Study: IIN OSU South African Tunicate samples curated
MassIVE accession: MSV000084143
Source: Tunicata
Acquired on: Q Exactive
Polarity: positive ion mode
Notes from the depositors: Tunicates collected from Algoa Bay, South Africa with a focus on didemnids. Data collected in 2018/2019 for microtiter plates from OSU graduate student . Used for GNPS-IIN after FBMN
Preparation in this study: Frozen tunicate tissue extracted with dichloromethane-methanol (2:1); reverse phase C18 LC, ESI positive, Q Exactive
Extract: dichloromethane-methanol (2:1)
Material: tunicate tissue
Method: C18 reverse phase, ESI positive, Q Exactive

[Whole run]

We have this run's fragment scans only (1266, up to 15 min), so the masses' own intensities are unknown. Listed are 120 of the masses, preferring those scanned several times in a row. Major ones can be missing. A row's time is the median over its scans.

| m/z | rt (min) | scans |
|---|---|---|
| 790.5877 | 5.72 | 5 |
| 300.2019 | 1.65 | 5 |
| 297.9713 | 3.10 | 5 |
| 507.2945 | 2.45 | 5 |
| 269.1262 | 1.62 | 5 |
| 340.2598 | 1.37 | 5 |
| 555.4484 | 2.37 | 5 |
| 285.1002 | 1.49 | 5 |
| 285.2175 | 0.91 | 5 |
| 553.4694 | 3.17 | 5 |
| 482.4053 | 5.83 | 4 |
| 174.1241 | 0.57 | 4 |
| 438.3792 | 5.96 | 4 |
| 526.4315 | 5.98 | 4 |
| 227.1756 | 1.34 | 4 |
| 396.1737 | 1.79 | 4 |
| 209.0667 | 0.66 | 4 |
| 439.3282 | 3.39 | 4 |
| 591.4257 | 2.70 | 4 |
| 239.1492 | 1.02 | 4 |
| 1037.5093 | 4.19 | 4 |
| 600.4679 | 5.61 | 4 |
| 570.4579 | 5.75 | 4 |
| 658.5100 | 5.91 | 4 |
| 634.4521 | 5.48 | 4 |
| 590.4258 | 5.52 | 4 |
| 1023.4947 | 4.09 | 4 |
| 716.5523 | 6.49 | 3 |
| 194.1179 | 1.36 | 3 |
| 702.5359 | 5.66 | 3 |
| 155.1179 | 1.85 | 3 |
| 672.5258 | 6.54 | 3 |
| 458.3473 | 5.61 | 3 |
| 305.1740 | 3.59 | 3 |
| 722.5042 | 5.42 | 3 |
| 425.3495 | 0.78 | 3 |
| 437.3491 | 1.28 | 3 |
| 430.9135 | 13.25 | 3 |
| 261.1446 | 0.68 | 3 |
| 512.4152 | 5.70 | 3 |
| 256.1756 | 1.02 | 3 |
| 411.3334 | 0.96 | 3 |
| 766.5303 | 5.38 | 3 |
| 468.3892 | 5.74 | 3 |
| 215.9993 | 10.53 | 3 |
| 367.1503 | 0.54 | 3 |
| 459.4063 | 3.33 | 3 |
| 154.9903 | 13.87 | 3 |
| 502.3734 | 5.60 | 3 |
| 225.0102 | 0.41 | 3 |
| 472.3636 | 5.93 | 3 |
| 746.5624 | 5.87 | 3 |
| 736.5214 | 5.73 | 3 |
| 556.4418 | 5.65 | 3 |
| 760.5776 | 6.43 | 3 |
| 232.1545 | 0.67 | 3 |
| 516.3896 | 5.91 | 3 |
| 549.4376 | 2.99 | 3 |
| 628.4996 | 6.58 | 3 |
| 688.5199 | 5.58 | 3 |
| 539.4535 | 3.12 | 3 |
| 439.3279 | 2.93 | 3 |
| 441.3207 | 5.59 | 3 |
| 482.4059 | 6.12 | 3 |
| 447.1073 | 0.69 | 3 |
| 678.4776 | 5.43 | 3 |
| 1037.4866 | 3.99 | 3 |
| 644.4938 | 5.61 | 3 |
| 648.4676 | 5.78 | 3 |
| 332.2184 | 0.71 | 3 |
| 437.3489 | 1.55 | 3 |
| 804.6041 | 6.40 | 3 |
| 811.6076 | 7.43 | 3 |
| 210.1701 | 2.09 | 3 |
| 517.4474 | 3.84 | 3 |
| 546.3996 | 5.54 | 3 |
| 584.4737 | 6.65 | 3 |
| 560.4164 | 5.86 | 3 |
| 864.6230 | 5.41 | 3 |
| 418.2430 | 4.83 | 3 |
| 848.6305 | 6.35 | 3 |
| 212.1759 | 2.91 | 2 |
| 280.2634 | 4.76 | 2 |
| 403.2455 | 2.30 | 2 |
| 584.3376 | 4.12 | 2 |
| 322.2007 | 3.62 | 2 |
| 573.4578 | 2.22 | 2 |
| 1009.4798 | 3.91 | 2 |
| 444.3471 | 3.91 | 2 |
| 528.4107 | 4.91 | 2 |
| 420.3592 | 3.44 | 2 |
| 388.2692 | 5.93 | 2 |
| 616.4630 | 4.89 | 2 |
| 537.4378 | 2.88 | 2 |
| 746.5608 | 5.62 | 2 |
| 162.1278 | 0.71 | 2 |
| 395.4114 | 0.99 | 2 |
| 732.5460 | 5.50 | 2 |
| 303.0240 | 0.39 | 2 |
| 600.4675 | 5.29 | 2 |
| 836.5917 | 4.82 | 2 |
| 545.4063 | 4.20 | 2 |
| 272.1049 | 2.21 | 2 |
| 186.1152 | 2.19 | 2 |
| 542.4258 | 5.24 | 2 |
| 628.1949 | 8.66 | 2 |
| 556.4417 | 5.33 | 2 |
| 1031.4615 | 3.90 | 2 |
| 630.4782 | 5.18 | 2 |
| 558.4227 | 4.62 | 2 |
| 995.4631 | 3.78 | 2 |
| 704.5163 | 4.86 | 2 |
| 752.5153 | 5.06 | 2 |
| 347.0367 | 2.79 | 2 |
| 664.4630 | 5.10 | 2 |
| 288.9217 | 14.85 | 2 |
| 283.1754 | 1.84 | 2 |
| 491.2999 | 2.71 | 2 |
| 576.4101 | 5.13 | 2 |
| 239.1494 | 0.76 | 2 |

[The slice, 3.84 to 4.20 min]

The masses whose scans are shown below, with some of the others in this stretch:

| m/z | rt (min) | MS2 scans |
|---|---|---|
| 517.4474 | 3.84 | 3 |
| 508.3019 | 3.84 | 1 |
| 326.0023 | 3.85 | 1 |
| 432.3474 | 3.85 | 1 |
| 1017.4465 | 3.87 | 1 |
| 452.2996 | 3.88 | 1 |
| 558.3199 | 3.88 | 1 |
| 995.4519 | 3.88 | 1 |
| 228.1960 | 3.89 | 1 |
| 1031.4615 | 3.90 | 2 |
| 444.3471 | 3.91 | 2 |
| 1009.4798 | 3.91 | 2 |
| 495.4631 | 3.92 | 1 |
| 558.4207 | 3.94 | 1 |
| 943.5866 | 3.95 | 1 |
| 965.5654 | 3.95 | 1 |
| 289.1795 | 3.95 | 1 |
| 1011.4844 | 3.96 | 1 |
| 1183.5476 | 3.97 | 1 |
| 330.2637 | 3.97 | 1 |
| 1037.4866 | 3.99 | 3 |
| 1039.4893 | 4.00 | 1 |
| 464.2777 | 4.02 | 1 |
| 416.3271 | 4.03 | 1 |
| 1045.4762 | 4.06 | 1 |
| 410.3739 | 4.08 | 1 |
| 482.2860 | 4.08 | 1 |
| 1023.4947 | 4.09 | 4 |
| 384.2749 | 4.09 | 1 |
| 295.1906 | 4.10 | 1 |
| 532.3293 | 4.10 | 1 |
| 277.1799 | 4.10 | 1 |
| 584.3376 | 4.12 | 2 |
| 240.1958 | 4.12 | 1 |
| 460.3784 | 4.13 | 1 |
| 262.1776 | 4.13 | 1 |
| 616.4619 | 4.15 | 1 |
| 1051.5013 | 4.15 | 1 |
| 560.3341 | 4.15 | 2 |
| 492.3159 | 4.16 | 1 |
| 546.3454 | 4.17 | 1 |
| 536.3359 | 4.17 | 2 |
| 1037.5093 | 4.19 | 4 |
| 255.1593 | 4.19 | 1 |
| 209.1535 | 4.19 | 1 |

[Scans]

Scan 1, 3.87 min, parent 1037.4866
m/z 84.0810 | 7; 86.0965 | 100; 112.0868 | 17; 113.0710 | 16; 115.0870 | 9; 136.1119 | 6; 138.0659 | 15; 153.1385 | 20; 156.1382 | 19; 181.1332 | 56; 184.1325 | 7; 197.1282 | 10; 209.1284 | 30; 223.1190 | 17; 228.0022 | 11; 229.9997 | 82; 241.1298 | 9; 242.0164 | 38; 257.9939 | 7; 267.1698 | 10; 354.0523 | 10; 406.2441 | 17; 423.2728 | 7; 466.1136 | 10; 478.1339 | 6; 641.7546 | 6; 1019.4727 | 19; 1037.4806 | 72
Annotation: Mass differences fit H2O to 1019.4727. Small ions: 153.1385 C9H17N2+, 138.0659 C6H8N3O+, 136.1119 C9H14N+, 115.0870 C5H11N2O+, 113.0710 C5H9N2O+, 86.0965 C5H12N+, 84.0810 C5H10N+. No formula scored well. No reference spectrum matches.

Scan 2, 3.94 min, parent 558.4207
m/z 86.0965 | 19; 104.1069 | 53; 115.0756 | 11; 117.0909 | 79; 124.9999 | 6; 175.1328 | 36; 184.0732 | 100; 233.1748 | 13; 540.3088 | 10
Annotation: Small ions: 115.0756 C6H11O2+, 104.1069 C5H14NO+, 86.0965 C5H12N+. No formula scored well. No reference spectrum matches.

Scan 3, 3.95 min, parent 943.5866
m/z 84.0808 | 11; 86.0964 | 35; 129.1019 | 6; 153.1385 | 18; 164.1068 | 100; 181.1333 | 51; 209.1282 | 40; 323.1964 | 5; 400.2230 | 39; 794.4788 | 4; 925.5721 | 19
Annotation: Mass differences fit H2O to 925.5721. Small ions: 153.1385 C9H17N2+, 86.0964 C5H12N+, 84.0808 C5H10N+. No formula scored well. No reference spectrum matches.

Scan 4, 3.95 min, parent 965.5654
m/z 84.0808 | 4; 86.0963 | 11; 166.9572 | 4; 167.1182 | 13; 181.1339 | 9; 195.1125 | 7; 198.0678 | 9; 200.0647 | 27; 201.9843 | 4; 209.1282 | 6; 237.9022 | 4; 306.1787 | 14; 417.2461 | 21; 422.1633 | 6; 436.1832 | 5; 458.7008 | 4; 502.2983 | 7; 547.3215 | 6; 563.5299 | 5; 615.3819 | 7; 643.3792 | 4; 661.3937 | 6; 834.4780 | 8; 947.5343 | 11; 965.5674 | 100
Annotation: Small ions: 167.1182 C9H15N2O+, 86.0963 C5H12N+, 84.0808 C5H10N+. No formula scored well. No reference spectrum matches.

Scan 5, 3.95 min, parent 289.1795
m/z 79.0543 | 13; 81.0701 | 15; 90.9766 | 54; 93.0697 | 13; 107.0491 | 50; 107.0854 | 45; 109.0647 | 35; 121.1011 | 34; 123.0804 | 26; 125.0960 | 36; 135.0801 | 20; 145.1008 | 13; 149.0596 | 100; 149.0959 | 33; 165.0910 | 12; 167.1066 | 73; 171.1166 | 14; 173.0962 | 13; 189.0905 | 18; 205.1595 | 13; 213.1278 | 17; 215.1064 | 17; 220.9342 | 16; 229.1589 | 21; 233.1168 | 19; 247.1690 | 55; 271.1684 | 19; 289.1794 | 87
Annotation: Ion C18H25O3+, likely [M+H]+ of C18H24O3; structure open.
Assigned peaks:
  289.1794 C18H25O3+ precursor
  271.1684 C18H23O2+
  247.1690 C16H23O2+
  233.1168 C14H17O3+
  229.1589 C16H21O+
  215.1064 C14H15O2+
  213.1278 C15H17O+
  205.1595 C14H21O+
  189.0905 C12H13O2+
  173.0962 C12H13O+
  171.1166 C13H15+
  167.1066 C10H15O2+
  165.0910 C10H13O2+
  149.0959 C10H13O+
  149.0596 C9H9O2+
  145.1008 C11H13+
  135.0801 C9H11O+
  125.0960 C8H13O+
  123.0804 C8H11O+
  121.1011 C9H13+
  109.0647 C7H9O+
  107.0854 C8H11+
  107.0491 C7H7O+
  93.0697 C7H9+
  81.0701 C6H9+
  79.0543 C6H7+

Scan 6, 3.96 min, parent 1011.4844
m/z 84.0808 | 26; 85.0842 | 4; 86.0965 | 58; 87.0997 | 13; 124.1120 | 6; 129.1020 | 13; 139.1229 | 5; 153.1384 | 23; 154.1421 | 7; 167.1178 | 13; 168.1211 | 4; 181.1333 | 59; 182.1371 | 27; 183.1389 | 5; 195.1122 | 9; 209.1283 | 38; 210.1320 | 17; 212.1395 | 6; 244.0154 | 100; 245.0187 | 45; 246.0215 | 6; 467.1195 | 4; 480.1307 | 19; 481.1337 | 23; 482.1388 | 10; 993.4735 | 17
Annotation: Mass differences fit H2O to 993.4735. Small ions: 153.1384 C9H17N2+, 124.1120 C8H14N+, 86.0965 C5H12N+, 84.0808 C5H10N+. No formula scored well. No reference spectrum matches.

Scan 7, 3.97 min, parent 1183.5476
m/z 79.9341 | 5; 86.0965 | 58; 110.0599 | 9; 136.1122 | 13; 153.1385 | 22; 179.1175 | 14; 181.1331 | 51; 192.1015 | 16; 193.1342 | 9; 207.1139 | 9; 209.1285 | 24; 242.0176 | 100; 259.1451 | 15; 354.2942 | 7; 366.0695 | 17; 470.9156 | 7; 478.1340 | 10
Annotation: Small ions: 153.1385 C9H17N2+, 136.1122 C9H14N+, 86.0965 C5H12N+. No formula scored well. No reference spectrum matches.

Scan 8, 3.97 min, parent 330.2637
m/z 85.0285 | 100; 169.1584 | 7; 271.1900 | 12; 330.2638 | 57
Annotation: Level 3: CAR 11:0 | C18H35NO4 | [M+H]+. Branching and the place of the chain on the backbone are not determined.
Assigned peaks:
  330.2638 C18H36NO4+ precursor
  271.1900 C15H27O4+
  169.1584 C11H21O+
  85.0285 C4H5O2+

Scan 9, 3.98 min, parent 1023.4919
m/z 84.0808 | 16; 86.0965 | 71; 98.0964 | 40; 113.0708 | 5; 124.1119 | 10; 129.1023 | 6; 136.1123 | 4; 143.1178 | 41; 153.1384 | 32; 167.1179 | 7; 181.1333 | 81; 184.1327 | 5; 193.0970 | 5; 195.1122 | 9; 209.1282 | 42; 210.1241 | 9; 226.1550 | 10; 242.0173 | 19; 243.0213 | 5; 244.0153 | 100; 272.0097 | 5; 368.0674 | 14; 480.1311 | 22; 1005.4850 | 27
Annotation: Mass differences fit H2O to 1005.4850. Small ions: 153.1384 C9H17N2+, 124.1119 C8H14N+, 98.0964 C6H12N+, 86.0965 C5H12N+, 84.0808 C5H10N+. No formula scored well. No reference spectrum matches.

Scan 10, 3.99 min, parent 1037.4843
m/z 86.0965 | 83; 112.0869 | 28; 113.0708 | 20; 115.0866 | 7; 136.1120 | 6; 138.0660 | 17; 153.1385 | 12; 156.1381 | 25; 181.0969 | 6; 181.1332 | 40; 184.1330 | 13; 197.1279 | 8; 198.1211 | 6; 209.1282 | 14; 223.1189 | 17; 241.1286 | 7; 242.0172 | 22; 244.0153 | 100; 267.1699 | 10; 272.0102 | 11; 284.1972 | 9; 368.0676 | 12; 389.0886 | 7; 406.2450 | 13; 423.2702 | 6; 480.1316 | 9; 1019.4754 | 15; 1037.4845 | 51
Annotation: Mass differences fit H2O to 1019.4754. Small ions: 153.1385 C9H17N2+, 136.1120 C9H14N+, 115.0866 C5H11N2O+, 113.0708 C5H9N2O+, 86.0965 C5H12N+. No formula scored well. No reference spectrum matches.

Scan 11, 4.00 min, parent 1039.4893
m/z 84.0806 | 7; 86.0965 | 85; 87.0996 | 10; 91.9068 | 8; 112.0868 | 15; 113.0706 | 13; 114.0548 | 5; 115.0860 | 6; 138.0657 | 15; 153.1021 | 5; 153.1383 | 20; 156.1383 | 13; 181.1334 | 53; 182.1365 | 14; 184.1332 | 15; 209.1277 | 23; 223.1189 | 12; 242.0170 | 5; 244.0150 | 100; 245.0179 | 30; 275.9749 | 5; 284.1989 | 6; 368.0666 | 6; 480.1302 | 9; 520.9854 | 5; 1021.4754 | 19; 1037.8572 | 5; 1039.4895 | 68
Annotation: Mass differences fit H2O to 1021.4754. Small ions: 153.1383 C9H17N2+, 138.0657 C6H8N3O+, 115.0860 C5H11N2O+, 113.0706 C5H9N2O+, 86.0965 C5H12N+, 84.0806 C5H10N+. No formula scored well. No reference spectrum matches.

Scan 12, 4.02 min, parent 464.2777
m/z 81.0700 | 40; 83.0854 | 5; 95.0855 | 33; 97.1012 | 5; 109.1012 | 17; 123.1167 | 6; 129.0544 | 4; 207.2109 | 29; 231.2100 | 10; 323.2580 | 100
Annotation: lysophosphatidylethanolamine; LPE 17:2; C22H42NO7P; [M+H]+.
Assigned peaks:
  323.2580 C20H35O3+
  231.2100 C17H27+
  207.2109 C15H27+
  129.0544 C6H9O3+
  123.1167 C9H15+
  109.1012 C8H13+
  97.1012 C7H13+
  95.0855 C7H11+
  83.0854 C6H11+
  81.0700 C6H9+

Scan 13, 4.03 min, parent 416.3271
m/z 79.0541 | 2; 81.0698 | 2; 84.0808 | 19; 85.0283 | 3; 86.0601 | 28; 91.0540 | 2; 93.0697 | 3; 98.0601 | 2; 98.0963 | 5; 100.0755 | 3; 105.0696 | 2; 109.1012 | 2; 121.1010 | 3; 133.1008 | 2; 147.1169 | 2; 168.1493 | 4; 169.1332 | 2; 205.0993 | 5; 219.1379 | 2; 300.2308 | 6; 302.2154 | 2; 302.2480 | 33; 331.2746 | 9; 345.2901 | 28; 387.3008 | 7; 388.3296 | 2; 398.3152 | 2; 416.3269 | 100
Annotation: Ion formula probably C25H42N3O2+.
Possible structures for C25H41N3O2 [M+H]+ (probability):
  C=NC12CCC3C4CCC(NC(=O)C(C)(C)C)C4(C)CCC3C1(C)CCC(=O)N2C: 0.14
  something else: 0.86
Assigned peaks:
  416.3269 C25H42N3O2+ precursor
  398.3152 C25H40N3O+
  387.3008 C24H39N2O2+
  345.2901 C22H37N2O+
  331.2746 C21H35N2O+
  302.2480 C20H32NO+
  300.2308 C20H30NO+
  219.1379 C14H19O2+
  169.1332 C9H17N2O+
  168.1493 C9H18N3+
  147.1169 C11H15+
  133.1008 C10H13+
  121.1010 C9H13+
  109.1012 C8H13+
  105.0696 C8H9+
  100.0755 C5H10NO+
  98.0963 C6H12N+
  98.0601 C5H8NO+
  93.0697 C7H9+
  91.0540 C7H7+
  86.0601 C4H8NO+
  85.0283 C4H5O2+
  84.0808 C5H10N+
  81.0698 C6H9+
  79.0541 C6H7+

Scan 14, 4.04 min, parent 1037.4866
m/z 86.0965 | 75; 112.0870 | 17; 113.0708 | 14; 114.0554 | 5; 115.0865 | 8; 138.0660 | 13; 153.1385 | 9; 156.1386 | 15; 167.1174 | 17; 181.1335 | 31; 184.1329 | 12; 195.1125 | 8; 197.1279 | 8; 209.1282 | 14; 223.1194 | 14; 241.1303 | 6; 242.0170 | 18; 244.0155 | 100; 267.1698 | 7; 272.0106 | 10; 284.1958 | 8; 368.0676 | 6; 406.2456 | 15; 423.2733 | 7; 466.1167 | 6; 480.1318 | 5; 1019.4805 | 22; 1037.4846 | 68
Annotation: Small ions: 156.1386 C9H18NO+, 153.1385 C9H17N2+, 115.0865 C5H11N2O+, 113.0708 C5H9N2O+, 86.0965 C5H12N+. No formula scored well. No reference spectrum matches.

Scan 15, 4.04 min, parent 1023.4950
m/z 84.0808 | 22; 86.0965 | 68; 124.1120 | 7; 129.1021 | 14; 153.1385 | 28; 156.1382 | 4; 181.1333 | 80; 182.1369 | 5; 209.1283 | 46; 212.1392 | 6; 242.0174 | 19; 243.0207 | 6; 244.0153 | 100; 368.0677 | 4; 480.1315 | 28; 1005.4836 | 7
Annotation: Small ions: 153.1385 C9H17N2+, 124.1120 C8H14N+, 86.0965 C5H12N+, 84.0808 C5H10N+. No formula scored well. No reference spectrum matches.

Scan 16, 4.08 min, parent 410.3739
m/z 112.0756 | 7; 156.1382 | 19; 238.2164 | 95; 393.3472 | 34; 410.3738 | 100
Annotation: Ion C24H48N3O2+, likely [M+H]+ of C24H47N3O2; structure open.
Assigned peaks:
  410.3738 C24H48N3O2+ precursor
  393.3472 C24H45N2O2+
  238.2164 C15H28NO+
  156.1382 C9H18NO+
  112.0756 C6H10NO+

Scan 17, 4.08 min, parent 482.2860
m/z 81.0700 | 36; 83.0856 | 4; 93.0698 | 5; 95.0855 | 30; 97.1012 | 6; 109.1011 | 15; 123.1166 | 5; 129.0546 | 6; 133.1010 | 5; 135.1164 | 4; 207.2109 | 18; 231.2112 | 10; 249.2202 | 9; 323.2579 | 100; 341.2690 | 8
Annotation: The ion is C22H45NO8P+. Class: Glycerophospholipids.
Assigned peaks:
  341.2690 C20H37O4+
  323.2579 C20H35O3+
  249.2202 C17H29O+
  231.2112 C17H27+
  207.2109 C15H27+
  135.1164 C10H15+
  133.1010 C10H13+
  129.0546 C6H9O3+
  123.1166 C9H15+
  109.1011 C8H13+
  97.1012 C7H13+
  95.0855 C7H11+
  93.0698 C7H9+
  83.0856 C6H11+
  81.0700 C6H9+

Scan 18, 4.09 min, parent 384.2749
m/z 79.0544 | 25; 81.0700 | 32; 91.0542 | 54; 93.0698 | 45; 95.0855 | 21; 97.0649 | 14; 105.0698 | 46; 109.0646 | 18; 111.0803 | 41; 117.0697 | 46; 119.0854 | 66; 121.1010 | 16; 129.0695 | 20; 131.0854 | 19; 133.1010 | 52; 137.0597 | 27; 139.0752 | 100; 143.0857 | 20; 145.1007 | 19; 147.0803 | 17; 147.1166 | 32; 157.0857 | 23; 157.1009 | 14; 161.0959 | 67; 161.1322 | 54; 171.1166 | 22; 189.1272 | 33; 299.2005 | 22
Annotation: A weak lead: FA 20:4;O3 methyl ester, C21H34O5, [M+NH4]+.
Assigned peaks:
  299.2005 C20H27O2+
  189.1272 C13H17O+
  171.1166 C13H15+
  161.1322 C12H17+
  161.0959 C11H13O+
  157.1009 C12H13+
  157.0857 C8H13O3+
  147.1166 C11H15+
  147.0803 C10H11O+
  145.1007 C11H13+
  143.0857 C11H11+
  139.0752 C8H11O2+
  137.0597 C8H9O2+
  133.1010 C10H13+
  131.0854 C10H11+
  129.0695 C10H9+
  121.1010 C9H13+
  119.0854 C9H11+
  117.0697 C9H9+
  111.0803 C7H11O+
  109.0646 C7H9O+
  105.0698 C8H9+
  97.0649 C6H9O+
  95.0855 C7H11+
  93.0698 C7H9+
  91.0542 C7H7+
  81.0700 C6H9+
  79.0544 C6H7+

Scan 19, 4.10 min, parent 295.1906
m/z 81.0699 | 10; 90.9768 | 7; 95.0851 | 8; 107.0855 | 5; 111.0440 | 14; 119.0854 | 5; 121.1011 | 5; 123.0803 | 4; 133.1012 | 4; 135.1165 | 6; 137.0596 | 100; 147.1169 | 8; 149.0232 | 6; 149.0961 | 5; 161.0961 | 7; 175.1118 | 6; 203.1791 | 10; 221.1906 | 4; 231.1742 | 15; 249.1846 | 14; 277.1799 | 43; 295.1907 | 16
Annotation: The ion is C17H27O4+.
Assigned peaks:
  295.1907 C17H27O4+ precursor
  277.1799 C17H25O3+
  249.1846 C16H25O2+
  231.1742 C16H23O+
  221.1906 C15H25O+
  203.1791 C15H23+
  175.1118 C12H15O+
  161.0961 C11H13O+
  149.0961 C10H13O+
  149.0232 C8H5O3+
  147.1169 C11H15+
  137.0596 C8H9O2+
  135.1165 C10H15+
  133.1012 C10H13+
  123.0803 C8H11O+
  121.1011 C9H13+
  119.0854 C9H11+
  111.0440 C6H7O2+
  107.0855 C8H11+
  95.0851 C7H11+
  81.0699 C6H9+

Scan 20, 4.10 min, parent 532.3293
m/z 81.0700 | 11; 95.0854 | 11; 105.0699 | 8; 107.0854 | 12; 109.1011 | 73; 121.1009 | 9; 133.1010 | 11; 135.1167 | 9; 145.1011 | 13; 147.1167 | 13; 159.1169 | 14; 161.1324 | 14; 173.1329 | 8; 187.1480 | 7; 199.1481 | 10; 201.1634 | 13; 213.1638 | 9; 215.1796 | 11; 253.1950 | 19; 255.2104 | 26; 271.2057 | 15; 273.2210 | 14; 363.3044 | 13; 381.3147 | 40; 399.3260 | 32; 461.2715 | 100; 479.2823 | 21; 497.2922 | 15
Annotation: Ion C27H50NO7S+, likely [M+NH4]+ of C27H46O7S; structure open. Class: Steroids and steroid derivatives.
Assigned peaks:
  497.2922 C27H45O6S+
  479.2823 C27H43O5S+
  461.2715 C27H41O4S+
  273.2210 C19H29O+
  271.2057 C19H27O+
  255.2104 C19H27+
  253.1950 C19H25+
  215.1796 C16H23+
  213.1638 C16H21+
  201.1634 C15H21+
  199.1481 C15H19+
  187.1480 C14H19+
  173.1329 C13H17+
  161.1324 C12H17+
  159.1169 C12H15+
  147.1167 C11H15+
  145.1011 C11H13+
  135.1167 C10H15+
  133.1010 C10H13+
  121.1009 C9H13+
  109.1011 C8H13+
  107.0854 C8H11+
  105.0699 C8H9+
  95.0854 C7H11+
  81.0700 C6H9+

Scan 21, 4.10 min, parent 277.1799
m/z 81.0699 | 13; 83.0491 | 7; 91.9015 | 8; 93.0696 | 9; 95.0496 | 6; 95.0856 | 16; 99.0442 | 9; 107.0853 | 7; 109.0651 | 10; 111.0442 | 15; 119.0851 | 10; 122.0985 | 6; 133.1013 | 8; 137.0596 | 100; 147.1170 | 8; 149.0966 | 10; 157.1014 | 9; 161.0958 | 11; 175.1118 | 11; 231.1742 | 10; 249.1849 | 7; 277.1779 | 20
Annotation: The ion is C17H25O3+.
Assigned peaks:
  277.1779 C17H25O3+ precursor
  249.1849 C16H25O2+
  231.1742 C16H23O+
  175.1118 C12H15O+
  161.0958 C11H13O+
  157.1014 C12H13+
  149.0966 C10H13O+
  147.1170 C11H15+
  137.0596 C8H9O2+
  133.1013 C10H13+
  119.0851 C9H11+
  111.0442 C6H7O2+
  109.0651 C7H9O+
  107.0853 C8H11+
  99.0442 C5H7O2+
  95.0856 C7H11+
  95.0496 C6H7O+
  93.0696 C7H9+
  83.0491 C5H7O+
  81.0699 C6H9+

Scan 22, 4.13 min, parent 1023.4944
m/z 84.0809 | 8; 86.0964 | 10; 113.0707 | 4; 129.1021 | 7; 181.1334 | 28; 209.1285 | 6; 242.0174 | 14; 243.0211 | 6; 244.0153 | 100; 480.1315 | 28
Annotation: Small ions: 86.0964 C5H12N+, 84.0809 C5H10N+. No formula scored well. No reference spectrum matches.

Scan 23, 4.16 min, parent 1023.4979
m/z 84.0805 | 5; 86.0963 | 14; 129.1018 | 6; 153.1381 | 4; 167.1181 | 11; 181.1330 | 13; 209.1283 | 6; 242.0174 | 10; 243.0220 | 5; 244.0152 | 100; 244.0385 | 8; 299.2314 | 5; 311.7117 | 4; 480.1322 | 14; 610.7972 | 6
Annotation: Small ions: 167.1181 C9H15N2O+, 86.0963 C5H12N+. No formula scored well. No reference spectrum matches.

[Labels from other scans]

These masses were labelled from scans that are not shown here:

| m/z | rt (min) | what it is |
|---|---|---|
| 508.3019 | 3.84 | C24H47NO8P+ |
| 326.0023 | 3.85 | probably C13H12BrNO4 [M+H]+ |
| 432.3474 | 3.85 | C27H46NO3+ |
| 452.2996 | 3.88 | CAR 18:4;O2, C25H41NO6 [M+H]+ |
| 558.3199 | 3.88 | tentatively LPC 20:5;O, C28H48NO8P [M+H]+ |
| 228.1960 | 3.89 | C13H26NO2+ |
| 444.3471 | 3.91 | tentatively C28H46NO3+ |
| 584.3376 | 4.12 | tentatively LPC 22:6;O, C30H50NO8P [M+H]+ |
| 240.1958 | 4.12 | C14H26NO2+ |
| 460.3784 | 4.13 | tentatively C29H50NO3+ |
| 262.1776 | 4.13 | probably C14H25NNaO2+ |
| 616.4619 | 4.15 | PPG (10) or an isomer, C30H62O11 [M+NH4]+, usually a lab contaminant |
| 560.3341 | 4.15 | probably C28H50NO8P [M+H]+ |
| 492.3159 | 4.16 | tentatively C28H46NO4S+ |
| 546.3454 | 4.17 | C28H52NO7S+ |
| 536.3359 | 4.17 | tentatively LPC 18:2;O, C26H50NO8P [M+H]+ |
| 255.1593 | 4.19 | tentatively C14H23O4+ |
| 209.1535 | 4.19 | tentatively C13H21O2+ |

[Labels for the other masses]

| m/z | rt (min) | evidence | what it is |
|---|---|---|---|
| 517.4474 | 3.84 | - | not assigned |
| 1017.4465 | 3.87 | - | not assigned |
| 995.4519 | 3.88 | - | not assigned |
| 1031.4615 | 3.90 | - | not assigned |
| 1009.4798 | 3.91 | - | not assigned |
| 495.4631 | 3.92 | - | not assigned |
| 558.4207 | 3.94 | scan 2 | not assigned |
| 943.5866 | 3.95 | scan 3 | not assigned |
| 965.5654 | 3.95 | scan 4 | not assigned |
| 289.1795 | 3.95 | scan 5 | probably C18H24O3 [M+H]+ |
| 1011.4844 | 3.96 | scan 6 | not assigned |
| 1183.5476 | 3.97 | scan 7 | not assigned |
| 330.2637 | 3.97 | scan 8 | CAR 11:0, C18H35NO4 [M+H]+ |
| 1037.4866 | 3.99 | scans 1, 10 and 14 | not assigned |
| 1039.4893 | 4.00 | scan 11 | not assigned |
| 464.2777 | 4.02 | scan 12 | LPE 17:2, C22H42NO7P [M+H]+ |
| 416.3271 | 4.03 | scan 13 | tentatively C25H42N3O2+ |
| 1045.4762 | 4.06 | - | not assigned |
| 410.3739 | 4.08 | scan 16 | probably C24H47N3O2 [M+H]+ |
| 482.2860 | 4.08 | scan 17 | C22H45NO8P+ |
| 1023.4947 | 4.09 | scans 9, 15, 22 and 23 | not assigned |
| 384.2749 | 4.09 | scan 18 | tentatively FA 20:4;O3 methyl ester, C21H34O5 [M+NH4]+ |
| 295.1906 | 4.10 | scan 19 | C17H27O4+ |
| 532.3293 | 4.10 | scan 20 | probably C27H46O7S [M+NH4]+ |
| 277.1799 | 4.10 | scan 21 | C17H25O3+ |
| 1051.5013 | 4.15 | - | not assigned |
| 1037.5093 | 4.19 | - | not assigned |